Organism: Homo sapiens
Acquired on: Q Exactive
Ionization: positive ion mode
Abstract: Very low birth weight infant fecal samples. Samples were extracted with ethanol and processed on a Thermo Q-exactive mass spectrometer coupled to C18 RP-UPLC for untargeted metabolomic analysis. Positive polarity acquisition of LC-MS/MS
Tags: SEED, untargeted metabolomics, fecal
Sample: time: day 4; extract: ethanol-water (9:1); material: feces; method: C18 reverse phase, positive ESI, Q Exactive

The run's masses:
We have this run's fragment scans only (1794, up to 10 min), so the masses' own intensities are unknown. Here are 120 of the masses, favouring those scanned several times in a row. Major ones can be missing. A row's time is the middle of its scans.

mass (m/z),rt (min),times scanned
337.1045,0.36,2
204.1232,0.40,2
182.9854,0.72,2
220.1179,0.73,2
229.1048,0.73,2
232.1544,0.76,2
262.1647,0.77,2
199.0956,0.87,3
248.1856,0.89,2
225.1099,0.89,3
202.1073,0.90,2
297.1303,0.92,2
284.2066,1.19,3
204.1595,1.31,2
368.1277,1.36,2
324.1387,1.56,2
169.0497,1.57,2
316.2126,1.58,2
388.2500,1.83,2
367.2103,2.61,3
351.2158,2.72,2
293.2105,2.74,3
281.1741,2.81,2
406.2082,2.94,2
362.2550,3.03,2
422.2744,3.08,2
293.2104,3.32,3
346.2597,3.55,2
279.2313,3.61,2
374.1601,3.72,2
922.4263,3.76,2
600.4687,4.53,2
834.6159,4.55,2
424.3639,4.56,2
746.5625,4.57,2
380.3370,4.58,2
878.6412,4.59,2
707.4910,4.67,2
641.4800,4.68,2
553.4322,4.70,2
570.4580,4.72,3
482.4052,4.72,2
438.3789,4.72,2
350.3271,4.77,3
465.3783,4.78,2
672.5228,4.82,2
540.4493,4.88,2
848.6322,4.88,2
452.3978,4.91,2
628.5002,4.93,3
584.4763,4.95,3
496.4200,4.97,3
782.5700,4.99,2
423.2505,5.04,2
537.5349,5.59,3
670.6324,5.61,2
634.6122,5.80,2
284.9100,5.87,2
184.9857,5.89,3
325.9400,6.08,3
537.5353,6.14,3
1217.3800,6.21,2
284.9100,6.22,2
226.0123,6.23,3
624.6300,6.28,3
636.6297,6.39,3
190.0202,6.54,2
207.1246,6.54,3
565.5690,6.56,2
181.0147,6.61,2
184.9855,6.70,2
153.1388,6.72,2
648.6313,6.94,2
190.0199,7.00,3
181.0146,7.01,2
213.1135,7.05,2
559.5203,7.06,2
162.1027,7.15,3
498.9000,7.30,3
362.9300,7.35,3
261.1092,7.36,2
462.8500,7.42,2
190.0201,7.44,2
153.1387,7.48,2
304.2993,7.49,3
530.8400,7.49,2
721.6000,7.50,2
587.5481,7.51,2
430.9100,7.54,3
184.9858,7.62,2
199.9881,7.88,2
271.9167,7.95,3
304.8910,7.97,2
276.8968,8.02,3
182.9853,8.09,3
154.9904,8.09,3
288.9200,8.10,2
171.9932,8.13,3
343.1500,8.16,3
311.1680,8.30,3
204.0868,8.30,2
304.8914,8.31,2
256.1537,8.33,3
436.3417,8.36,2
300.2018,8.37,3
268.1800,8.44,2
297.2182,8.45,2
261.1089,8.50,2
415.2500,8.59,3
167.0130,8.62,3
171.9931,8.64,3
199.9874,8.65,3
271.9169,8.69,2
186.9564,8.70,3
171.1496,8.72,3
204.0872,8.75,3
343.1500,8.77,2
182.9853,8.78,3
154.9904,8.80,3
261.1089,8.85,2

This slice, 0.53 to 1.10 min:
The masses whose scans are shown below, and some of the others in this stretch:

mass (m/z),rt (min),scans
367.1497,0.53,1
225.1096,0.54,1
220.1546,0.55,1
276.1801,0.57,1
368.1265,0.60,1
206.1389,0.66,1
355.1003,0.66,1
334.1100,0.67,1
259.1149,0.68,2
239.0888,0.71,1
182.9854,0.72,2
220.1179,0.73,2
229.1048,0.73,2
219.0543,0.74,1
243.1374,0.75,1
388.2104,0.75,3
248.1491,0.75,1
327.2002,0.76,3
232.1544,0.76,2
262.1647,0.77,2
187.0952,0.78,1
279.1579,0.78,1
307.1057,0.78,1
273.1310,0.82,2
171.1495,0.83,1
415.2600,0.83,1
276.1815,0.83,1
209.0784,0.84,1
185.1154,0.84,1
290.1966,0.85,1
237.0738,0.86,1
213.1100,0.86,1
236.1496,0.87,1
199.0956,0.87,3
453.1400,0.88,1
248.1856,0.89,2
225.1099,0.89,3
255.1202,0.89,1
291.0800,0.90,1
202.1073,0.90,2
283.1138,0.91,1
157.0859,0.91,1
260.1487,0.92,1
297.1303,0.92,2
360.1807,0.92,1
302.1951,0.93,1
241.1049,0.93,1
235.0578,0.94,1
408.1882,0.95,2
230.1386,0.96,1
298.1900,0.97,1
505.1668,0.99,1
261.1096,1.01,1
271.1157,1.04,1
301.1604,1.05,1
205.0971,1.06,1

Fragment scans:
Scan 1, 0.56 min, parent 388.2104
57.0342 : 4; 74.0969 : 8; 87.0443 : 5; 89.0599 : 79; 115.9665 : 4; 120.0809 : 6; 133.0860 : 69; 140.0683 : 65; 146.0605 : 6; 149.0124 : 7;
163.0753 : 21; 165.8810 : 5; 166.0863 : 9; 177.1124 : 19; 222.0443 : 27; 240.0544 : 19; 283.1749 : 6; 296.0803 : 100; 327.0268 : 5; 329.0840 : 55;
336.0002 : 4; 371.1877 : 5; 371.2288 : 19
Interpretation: Tentative composition C22H30NO5+. A better scan would help confirm this. Some main peaks are unassigned, so the spectrum may be mixed.

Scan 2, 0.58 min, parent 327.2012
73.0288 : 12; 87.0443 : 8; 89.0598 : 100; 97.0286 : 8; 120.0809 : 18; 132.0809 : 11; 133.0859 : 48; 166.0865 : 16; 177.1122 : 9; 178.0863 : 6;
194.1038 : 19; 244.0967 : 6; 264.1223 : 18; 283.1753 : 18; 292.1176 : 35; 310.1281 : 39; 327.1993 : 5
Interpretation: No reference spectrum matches. No formula scored well. By mass alone: 132.0809 C9H10N+, 120.0809 C8H10N+, 89.0598 C4H9O2+, 87.0443 C4H7O2+, 73.0288 C3H5O2+.

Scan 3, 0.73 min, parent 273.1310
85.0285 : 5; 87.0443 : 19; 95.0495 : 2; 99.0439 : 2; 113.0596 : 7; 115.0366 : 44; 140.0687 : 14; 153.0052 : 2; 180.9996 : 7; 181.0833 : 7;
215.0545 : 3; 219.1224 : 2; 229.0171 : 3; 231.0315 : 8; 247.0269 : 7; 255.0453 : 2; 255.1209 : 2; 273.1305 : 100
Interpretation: Composition C11H22NaO6+; not identified further.
Peak formulas, by exact mass: 85.0285 C4H5O2+ | 87.0443 C4H7O2+ | 95.0495 C6H7O+ | 99.0439 C5H7O2+ | 113.0596 C6H9O2+ | 115.0366 C3H8NaO3+ | 181.0833 C8H14NaO3+ loss of C3H8O3 | 219.1224 C10H19O5+ loss of CH3NaO | 255.1209 C11H20NaO5+ loss of H2O | 273.1305 C11H22NaO6+ (precursor)

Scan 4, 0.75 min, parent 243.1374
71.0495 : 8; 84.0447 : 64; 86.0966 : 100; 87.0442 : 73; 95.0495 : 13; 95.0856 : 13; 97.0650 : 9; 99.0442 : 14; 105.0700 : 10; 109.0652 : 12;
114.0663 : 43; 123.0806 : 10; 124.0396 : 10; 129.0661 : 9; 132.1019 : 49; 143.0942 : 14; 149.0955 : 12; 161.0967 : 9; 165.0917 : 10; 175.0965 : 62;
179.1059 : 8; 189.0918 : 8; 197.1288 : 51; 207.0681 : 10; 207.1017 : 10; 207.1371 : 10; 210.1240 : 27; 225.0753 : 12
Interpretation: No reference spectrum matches. No formula scored well. By mass alone: 105.0700 C8H9+, 95.0856 C7H11+, 87.0442 C4H7O2+, 86.0966 C5H12N+.

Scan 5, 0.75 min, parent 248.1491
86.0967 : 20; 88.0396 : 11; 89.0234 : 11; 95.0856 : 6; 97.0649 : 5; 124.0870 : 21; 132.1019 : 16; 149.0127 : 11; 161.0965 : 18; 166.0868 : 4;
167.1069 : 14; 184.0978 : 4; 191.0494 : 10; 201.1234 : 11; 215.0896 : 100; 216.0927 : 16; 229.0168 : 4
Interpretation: Tentative composition C11H22NO5+. A better scan would help confirm this.

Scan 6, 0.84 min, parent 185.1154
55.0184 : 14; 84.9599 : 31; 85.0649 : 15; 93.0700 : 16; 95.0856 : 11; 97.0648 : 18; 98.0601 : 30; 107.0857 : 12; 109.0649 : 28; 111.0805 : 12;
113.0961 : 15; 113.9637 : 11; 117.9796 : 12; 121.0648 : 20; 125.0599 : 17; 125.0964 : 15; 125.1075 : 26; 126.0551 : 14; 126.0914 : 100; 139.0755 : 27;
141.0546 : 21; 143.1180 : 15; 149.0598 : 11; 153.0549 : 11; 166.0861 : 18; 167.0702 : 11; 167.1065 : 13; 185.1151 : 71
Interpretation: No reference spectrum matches. No formula scored well. By mass alone: 125.1075 C7H13N2+, 107.0857 C8H11+, 95.0856 C7H11+, 93.0700 C7H9+.

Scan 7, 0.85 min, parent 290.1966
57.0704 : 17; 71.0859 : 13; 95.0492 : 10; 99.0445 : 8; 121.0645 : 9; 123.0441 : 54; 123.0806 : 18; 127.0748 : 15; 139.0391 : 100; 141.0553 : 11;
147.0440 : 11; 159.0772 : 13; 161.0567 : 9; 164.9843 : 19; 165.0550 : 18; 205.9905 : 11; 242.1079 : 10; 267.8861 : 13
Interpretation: Tentative composition C14H28NO5+. A better scan would help confirm this.
Peak formulas, by exact mass: 57.0704 C4H9+ | 71.0859 C5H11+ | 95.0492 C6H7O+ | 99.0445 C5H7O2+ | 121.0645 C8H9O+ | 123.0441 C7H7O2+ | 123.0806 C8H11O+ | 127.0748 C7H11O2+ | 139.0391 C7H7O3+ | 141.0553 C7H9O3+ | 147.0440 C9H7O2+

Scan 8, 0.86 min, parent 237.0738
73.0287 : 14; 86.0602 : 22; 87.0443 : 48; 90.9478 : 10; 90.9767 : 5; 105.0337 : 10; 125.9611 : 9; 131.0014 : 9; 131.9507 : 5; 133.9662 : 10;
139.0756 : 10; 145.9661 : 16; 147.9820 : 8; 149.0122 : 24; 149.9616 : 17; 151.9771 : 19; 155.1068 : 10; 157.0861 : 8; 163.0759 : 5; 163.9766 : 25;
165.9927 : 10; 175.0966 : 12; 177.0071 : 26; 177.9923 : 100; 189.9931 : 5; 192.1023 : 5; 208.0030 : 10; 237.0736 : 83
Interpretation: Tentative composition C10H14NaO5+. A better scan would help confirm this. Some main peaks are unassigned, so the spectrum may be mixed.

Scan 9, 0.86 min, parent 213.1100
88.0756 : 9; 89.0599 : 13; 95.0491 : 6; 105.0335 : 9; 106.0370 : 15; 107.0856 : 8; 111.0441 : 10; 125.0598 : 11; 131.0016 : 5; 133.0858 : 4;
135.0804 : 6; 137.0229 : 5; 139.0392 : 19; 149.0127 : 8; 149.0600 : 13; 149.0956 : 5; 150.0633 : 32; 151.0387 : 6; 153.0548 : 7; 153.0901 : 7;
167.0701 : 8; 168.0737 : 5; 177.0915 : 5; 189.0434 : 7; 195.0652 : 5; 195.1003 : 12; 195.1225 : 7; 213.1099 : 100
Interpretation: Tentative composition C9H18NaO4+. The call may need more than this one scan.

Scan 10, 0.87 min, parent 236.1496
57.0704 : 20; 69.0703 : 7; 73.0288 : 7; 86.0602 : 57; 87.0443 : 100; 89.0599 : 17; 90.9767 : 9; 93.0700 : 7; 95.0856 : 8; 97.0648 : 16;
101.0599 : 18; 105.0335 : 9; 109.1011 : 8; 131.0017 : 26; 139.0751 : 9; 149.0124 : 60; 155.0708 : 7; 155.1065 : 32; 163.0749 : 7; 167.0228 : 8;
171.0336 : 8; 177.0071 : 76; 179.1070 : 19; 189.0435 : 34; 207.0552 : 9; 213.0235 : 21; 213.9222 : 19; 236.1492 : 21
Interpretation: Tentative composition C10H22NO5+.
Peak formulas, by exact mass: 57.0704 C4H9+ | 69.0703 C5H9+ | 73.0288 C3H5O2+ | 87.0443 C4H7O2+ | 89.0599 C4H9O2+ | 93.0700 C7H9+ | 95.0856 C7H11+ | 97.0648 C6H9O+ | 101.0599 C5H9O2+ | 105.0335 C7H5O+ | 109.1011 C8H13+ | 139.0751 C8H11O2+ | 155.0708 C8H11O3+ | 155.1065 C9H15O2+ | 236.1492 C10H22NO5+ (precursor)

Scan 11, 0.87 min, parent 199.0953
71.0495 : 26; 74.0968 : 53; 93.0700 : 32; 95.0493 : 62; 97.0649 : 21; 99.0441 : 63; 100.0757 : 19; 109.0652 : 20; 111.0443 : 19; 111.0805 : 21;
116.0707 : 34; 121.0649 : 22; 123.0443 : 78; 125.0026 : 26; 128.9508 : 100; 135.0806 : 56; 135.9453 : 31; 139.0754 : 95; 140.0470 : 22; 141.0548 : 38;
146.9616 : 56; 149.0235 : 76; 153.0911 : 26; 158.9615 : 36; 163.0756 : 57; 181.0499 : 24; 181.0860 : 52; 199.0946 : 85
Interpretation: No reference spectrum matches. No formula scored well. Losses from the precursor: H2O to 181.0860, CH2O2 to 153.0911, C2H4O2 to 139.0754, CH2O2 + H2O to 135.0806. By mass alone: 93.0700 C7H9+.

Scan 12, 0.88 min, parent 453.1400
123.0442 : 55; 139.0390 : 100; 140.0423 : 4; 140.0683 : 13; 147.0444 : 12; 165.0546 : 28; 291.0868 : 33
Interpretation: Ion C21H25O11+, likely [M+H]+ of C21H24O11; structure open.
Ranked candidates for C21H24O11 [M+H]+: Catechin 7-O-glucopyranoside, OCC1OC(Oc2cc(O)c3c(c2)OC(c2ccc(O)c(O)c2)C(O)C3)C(O)C(O)C1O 0.50 | Catechin-5-O-glucoside, OCC1OC(Oc2cc(O)cc3c2CC(O)C(c2ccc(O)c(O)c2)O3)C(O)C(O)C1O 0.17 | Catechin 4'-O-glucopyranoside, OCC1OC(Oc2ccc(C3Oc4cc(O)cc(O)c4CC3O)cc2O)C(O)C(O)C1O 0.07 | Catechin 3'-glucoside, OCC1OC(Oc2cc(C3Oc4cc(O)cc(O)c4CC3O)ccc2O)C(O)C(O)C1O 0.05 | something else 0.21
Peak formulas, by exact mass: 123.0442 C7H7O2+ | 139.0390 C7H7O3+ | 147.0444 C9H7O2+ | 165.0546 C9H9O3+ | 291.0868 C15H15O6+

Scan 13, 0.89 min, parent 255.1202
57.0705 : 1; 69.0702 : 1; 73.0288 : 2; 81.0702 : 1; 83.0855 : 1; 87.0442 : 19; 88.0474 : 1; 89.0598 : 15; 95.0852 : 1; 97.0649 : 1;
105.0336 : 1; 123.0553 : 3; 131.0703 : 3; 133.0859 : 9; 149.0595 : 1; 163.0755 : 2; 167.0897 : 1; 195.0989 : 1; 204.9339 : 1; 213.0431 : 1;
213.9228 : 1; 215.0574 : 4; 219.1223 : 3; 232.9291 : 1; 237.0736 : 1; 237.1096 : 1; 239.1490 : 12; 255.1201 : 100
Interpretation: Ion C11H20NaO5+, likely [M+Na]+ of C11H20O5; structure open. A better scan would help confirm this.
Peak formulas, by exact mass: 57.0705 C4H9+ | 69.0702 C5H9+ | 73.0288 C3H5O2+ | 81.0702 C6H9+ | 83.0855 C6H11+ | 87.0442 C4H7O2+ | 89.0598 C4H9O2+ | 95.0852 C7H11+ | 97.0649 C6H9O+ | 105.0336 C7H5O+ | 131.0703 C6H11O3+ | 133.0859 C6H13O3+ | 149.0595 C9H9O2+ | 163.0755 C10H11O2+ | 195.0989 C9H16NaO3+ loss of C2H4O2 | 219.1223 C10H19O5+ loss of CHNa | 237.1096 C11H18NaO4+ loss of H2O | 255.1201 C11H20NaO5+ (precursor)

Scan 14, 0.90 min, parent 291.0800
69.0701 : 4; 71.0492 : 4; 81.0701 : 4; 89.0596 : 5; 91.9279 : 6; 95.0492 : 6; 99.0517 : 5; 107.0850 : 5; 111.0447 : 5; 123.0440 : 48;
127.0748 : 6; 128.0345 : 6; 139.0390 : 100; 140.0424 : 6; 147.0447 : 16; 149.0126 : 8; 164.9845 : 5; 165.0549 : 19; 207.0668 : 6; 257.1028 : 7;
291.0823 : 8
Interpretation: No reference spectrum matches. Candidate ion formulas, none certain: C14H15N2O3S+, score 0.65. If right, neutral C14H14N2O3S, [M+H]+. Assuming C14H15N2O3S+: fragment formulas: 165.0549 C9H9O3+, 147.0447 C9H7O2+, 139.0390 C7H7O3+, 128.0345 C5H6NO3+, 127.0748 C7H11O2+, 123.0440 C7H7O2+, 111.0447 C6H7O2+, 107.0850 C8H11+, 95.0492 C6H7O+, 81.0701 C6H9+, 71.0492 C4H7O+, 69.0701 C5H9+.

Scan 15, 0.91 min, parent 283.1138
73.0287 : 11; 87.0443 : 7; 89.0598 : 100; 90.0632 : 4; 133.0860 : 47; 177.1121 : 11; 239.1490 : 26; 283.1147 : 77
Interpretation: Tentative composition C12H20NaO6+.
Peak formulas, by exact mass: 73.0287 C3H5O2+ | 87.0443 C4H7O2+ | 89.0598 C4H9O2+ | 133.0860 C6H13O3+ | 177.1121 C8H17O4+ | 283.1147 C12H20NaO6+ (precursor)

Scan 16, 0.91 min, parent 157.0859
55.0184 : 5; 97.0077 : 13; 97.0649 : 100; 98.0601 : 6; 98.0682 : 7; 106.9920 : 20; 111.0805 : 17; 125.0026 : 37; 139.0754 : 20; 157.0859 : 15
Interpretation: Ion C8H13O3+, likely [M+H]+ of C8H12O3; structure open.
Ranked candidates for C8H12O3 [M+H]+: 6-(2-oxopropyl)oxan-2-one, CC(=O)CC1CCCC(=O)O1 0.14 | 5-butanoyloxolan-2-one, CCCC(=O)C1CCC(=O)O1 0.08 | 3-(3-oxobutyl)oxolan-2-one, CC(=O)CCC1CCOC1=O 0.04 | something else 0.74
Peak formulas, by exact mass: 55.0184 C3H3O+ | 97.0649 C6H9O+ loss of C2H4O2 | 111.0805 C7H11O+ loss of CH2O2 | 139.0754 C8H11O2+ loss of H2O | 157.0859 C8H13O3+ (precursor)

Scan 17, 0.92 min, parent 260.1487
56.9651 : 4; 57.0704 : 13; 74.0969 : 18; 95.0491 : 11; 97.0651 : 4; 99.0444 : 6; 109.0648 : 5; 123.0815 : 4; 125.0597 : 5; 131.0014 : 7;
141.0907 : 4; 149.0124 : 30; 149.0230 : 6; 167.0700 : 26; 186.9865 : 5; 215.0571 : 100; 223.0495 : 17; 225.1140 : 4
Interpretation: Composition C12H22NO5+; not identified further. A better scan would help confirm this. Some main peaks are unassigned, so the spectrum may be mixed.

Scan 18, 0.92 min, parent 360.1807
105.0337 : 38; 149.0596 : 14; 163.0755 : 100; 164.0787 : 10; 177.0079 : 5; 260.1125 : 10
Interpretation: [M+NH4]+ of C20H22O5; best candidate, uncertain: Di(propylene glycol) dibenzoate, CC(COCC(C)OC(=O)c1ccccc1)OC(=O)c1ccccc1. Likely class: Benzene and substituted derivatives.
Ranked candidates for C20H22O5 [M+NH4]+: Di(propylene glycol) dibenzoate, CC(COCC(C)OC(=O)c1ccccc1)OC(=O)c1ccccc1 0.61 | 2-(2-benzoyloxypropoxy)propyl benzoate, CC(COC(=O)c1ccccc1)OCC(C)OC(=O)c1ccccc1 0.14 | 2-(1-benzoyloxypropan-2-yloxy)propyl benzoate, CC(COC(=O)c1ccccc1)OC(C)COC(=O)c1ccccc1 0.06 | 3-(3-benzoyloxypropoxy)propyl benzoate, O=C(OCCCOCCCOC(=O)c1ccccc1)c1ccccc1 0.04 | something else 0.15
Peak formulas, by exact mass: 105.0337 C7H5O+ | 149.0596 C9H9O2+ | 163.0755 C10H11O2+

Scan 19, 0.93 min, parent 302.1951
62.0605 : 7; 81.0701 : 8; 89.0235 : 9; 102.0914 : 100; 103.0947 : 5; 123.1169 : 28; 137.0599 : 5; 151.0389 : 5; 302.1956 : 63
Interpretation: [M+H]+ of C15H27NO5; best candidate, uncertain: CC1(C)CC(OC(=O)CCC(=O)O)CC(C)(C)N1CCO.
Ranked candidates for C15H27NO5 [M+H]+: CC1(C)CC(OC(=O)CCC(=O)O)CC(C)(C)N1CCO 0.64 | CC1(C)CC(O)CC(C)(C)N1CCOC(=O)CCC(=O)O 0.05 | CCON1C(C)(C)CC(OC(=O)CCC(=O)O)CC1(C)C 0.04 | CC(O)N1C(C)(C)CC(OC(=O)CCC(=O)O)CC1(C)C 0.03 | something else 0.24
Peak formulas, by exact mass: 62.0605 C2H8NO+ | 81.0701 C6H9+ | 89.0235 C3H5O3+ | 102.0914 C5H12NO+ | 123.1169 C9H15+ | 137.0599 C8H9O2+ | 151.0389 C8H7O3+ | 302.1956 C15H28NO5+ (precursor)

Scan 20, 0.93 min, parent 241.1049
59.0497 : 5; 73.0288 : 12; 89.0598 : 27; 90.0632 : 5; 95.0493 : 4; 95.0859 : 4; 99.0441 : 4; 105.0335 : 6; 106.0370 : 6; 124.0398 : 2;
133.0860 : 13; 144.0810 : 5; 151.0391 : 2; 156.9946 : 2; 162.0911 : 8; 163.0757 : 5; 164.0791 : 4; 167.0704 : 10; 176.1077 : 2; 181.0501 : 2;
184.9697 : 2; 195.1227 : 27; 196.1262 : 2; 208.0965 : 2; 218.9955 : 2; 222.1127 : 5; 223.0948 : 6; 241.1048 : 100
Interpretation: Ion C10H18NaO5+, likely [M+Na]+ of C10H18O5; structure open. A better scan would help confirm this.
Peak formulas, by exact mass: 59.0497 C3H7O+ | 73.0288 C3H5O2+ | 89.0598 C4H9O2+ | 95.0493 C6H7O+ | 95.0859 C7H11+ | 99.0441 C5H7O2+ | 105.0335 C7H5O+ | 133.0860 C6H13O3+ | 163.0757 C10H11O2+ | 167.0704 C9H11O3+ | 223.0948 C10H16NaO4+ loss of H2O | 241.1048 C10H18NaO5+ (precursor)

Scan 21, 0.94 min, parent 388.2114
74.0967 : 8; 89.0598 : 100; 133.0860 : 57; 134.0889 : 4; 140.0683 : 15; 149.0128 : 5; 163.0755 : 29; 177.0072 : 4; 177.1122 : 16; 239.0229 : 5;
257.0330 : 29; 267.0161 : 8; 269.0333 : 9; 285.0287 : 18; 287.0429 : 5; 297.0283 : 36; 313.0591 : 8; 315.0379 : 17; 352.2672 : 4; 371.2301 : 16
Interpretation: Tentative composition C22H30NO5+. A better scan would help confirm this.
Peak formulas, by exact mass: 74.0967 C4H12N+ | 163.0755 C10H11O2+

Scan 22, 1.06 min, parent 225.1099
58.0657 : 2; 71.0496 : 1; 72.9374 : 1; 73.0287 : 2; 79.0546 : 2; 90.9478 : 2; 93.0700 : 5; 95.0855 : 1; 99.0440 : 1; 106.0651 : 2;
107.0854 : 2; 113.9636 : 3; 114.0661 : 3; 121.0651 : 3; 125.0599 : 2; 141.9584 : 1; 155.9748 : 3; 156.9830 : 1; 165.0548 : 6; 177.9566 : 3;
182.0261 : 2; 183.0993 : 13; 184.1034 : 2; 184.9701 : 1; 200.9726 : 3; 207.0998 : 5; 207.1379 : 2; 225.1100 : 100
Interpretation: Ion C10H18NaO4+, likely [M+Na]+ of C10H18O4; structure open. A better scan would help confirm this.
Ranked candidates for C10H18O4 [M+Na]+: Sebacic acid, O=C(O)CCCCCCCCC(=O)O 0.10 | something else 0.90
Peak formulas, by exact mass: 71.0496 C4H7O+ | 73.0287 C3H5O2+ | 79.0546 C6H7+ | 93.0700 C7H9+ | 95.0855 C7H11+ | 99.0440 C5H7O2+ | 107.0854 C8H11+ | 121.0651 C8H9O+ | 125.0599 C7H9O2+ | 183.0993 C8H16NaO3+ loss of C2H2O | 207.0998 C10H16NaO3+ loss of H2O | 225.1100 C10H18NaO4+ (precursor)

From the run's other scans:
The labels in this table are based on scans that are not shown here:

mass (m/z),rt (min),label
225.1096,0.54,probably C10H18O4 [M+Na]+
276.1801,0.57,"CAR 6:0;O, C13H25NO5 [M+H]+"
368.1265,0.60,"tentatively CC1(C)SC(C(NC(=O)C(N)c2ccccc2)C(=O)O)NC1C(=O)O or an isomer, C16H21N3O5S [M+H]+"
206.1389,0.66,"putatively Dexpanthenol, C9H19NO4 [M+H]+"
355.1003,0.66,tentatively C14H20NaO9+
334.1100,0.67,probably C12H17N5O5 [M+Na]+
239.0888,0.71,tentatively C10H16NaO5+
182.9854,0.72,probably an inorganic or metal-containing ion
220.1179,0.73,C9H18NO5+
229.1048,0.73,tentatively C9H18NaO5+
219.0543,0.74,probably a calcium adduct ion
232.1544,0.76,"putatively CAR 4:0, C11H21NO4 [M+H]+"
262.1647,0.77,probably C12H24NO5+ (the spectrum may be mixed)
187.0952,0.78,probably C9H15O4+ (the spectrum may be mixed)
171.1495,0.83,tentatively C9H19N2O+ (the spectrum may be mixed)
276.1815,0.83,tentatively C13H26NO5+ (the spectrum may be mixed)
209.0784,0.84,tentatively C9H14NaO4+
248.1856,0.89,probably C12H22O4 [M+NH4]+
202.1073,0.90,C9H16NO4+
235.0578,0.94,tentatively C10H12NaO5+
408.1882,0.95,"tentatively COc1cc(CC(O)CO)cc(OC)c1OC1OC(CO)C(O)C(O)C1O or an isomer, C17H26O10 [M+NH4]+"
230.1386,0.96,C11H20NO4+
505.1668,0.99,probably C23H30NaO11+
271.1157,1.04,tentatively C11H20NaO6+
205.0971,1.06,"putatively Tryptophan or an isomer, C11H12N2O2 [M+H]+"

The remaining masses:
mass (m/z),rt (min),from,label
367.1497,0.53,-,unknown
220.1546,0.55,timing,probably [M+NH4]+ of the molecule that gives 225.1096 (C10H18O4)
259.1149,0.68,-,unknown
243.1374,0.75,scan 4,unknown
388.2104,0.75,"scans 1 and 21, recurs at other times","tentatively C22H30NO5+ (the spectrum may be mixed) (perhaps background, or a peak's tail)"
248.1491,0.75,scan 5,tentatively C11H22NO5+
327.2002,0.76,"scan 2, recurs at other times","unknown (perhaps background, or a peak's tail)"
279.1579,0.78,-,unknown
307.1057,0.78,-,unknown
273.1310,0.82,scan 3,C11H22NaO6+
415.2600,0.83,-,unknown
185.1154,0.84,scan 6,unknown
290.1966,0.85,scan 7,tentatively C14H28NO5+
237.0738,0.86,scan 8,tentatively C10H14NaO5+ (the spectrum may be mixed)
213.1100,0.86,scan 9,tentatively C9H18NaO4+
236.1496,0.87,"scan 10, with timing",probably [M+NH4]+ of the molecule that gives 241.1049 (C10H18O5)
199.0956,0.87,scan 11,unknown
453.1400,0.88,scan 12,probably C21H24O11 [M+H]+
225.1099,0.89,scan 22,probably C10H18O4 [M+Na]+
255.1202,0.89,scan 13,probably C11H20O5 [M+Na]+
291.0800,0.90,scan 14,unknown
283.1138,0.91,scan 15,tentatively C12H20NaO6+
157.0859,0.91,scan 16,probably C8H12O3 [M+H]+
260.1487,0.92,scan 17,probably C12H22NO5+ (the spectrum may be mixed)
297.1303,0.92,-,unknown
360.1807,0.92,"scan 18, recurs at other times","tentatively Di(propylene glycol) dibenzoate, C20H22O5 [M+NH4]+, usually a lab contaminant (perhaps background, or a peak's tail)"
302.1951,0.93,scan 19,"tentatively CC1(C)CC(OC(=O)CCC(=O)O)CC(C)(C)N1CCO, C15H27NO5 [M+H]+, usually a lab contaminant"
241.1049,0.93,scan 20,probably C10H18O5 [M+Na]+
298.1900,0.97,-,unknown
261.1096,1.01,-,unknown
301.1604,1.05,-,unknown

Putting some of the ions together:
- At 0.54 min, 2 masses probably come from one molecule, C10H18O4: 225.1096 [M+Na]+ and 220.1546 [M+NH4]+.
- At 0.93 min, 2 masses probably come from one molecule, C10H18O5: 241.1049 [M+Na]+ and 236.1496 [M+NH4]+.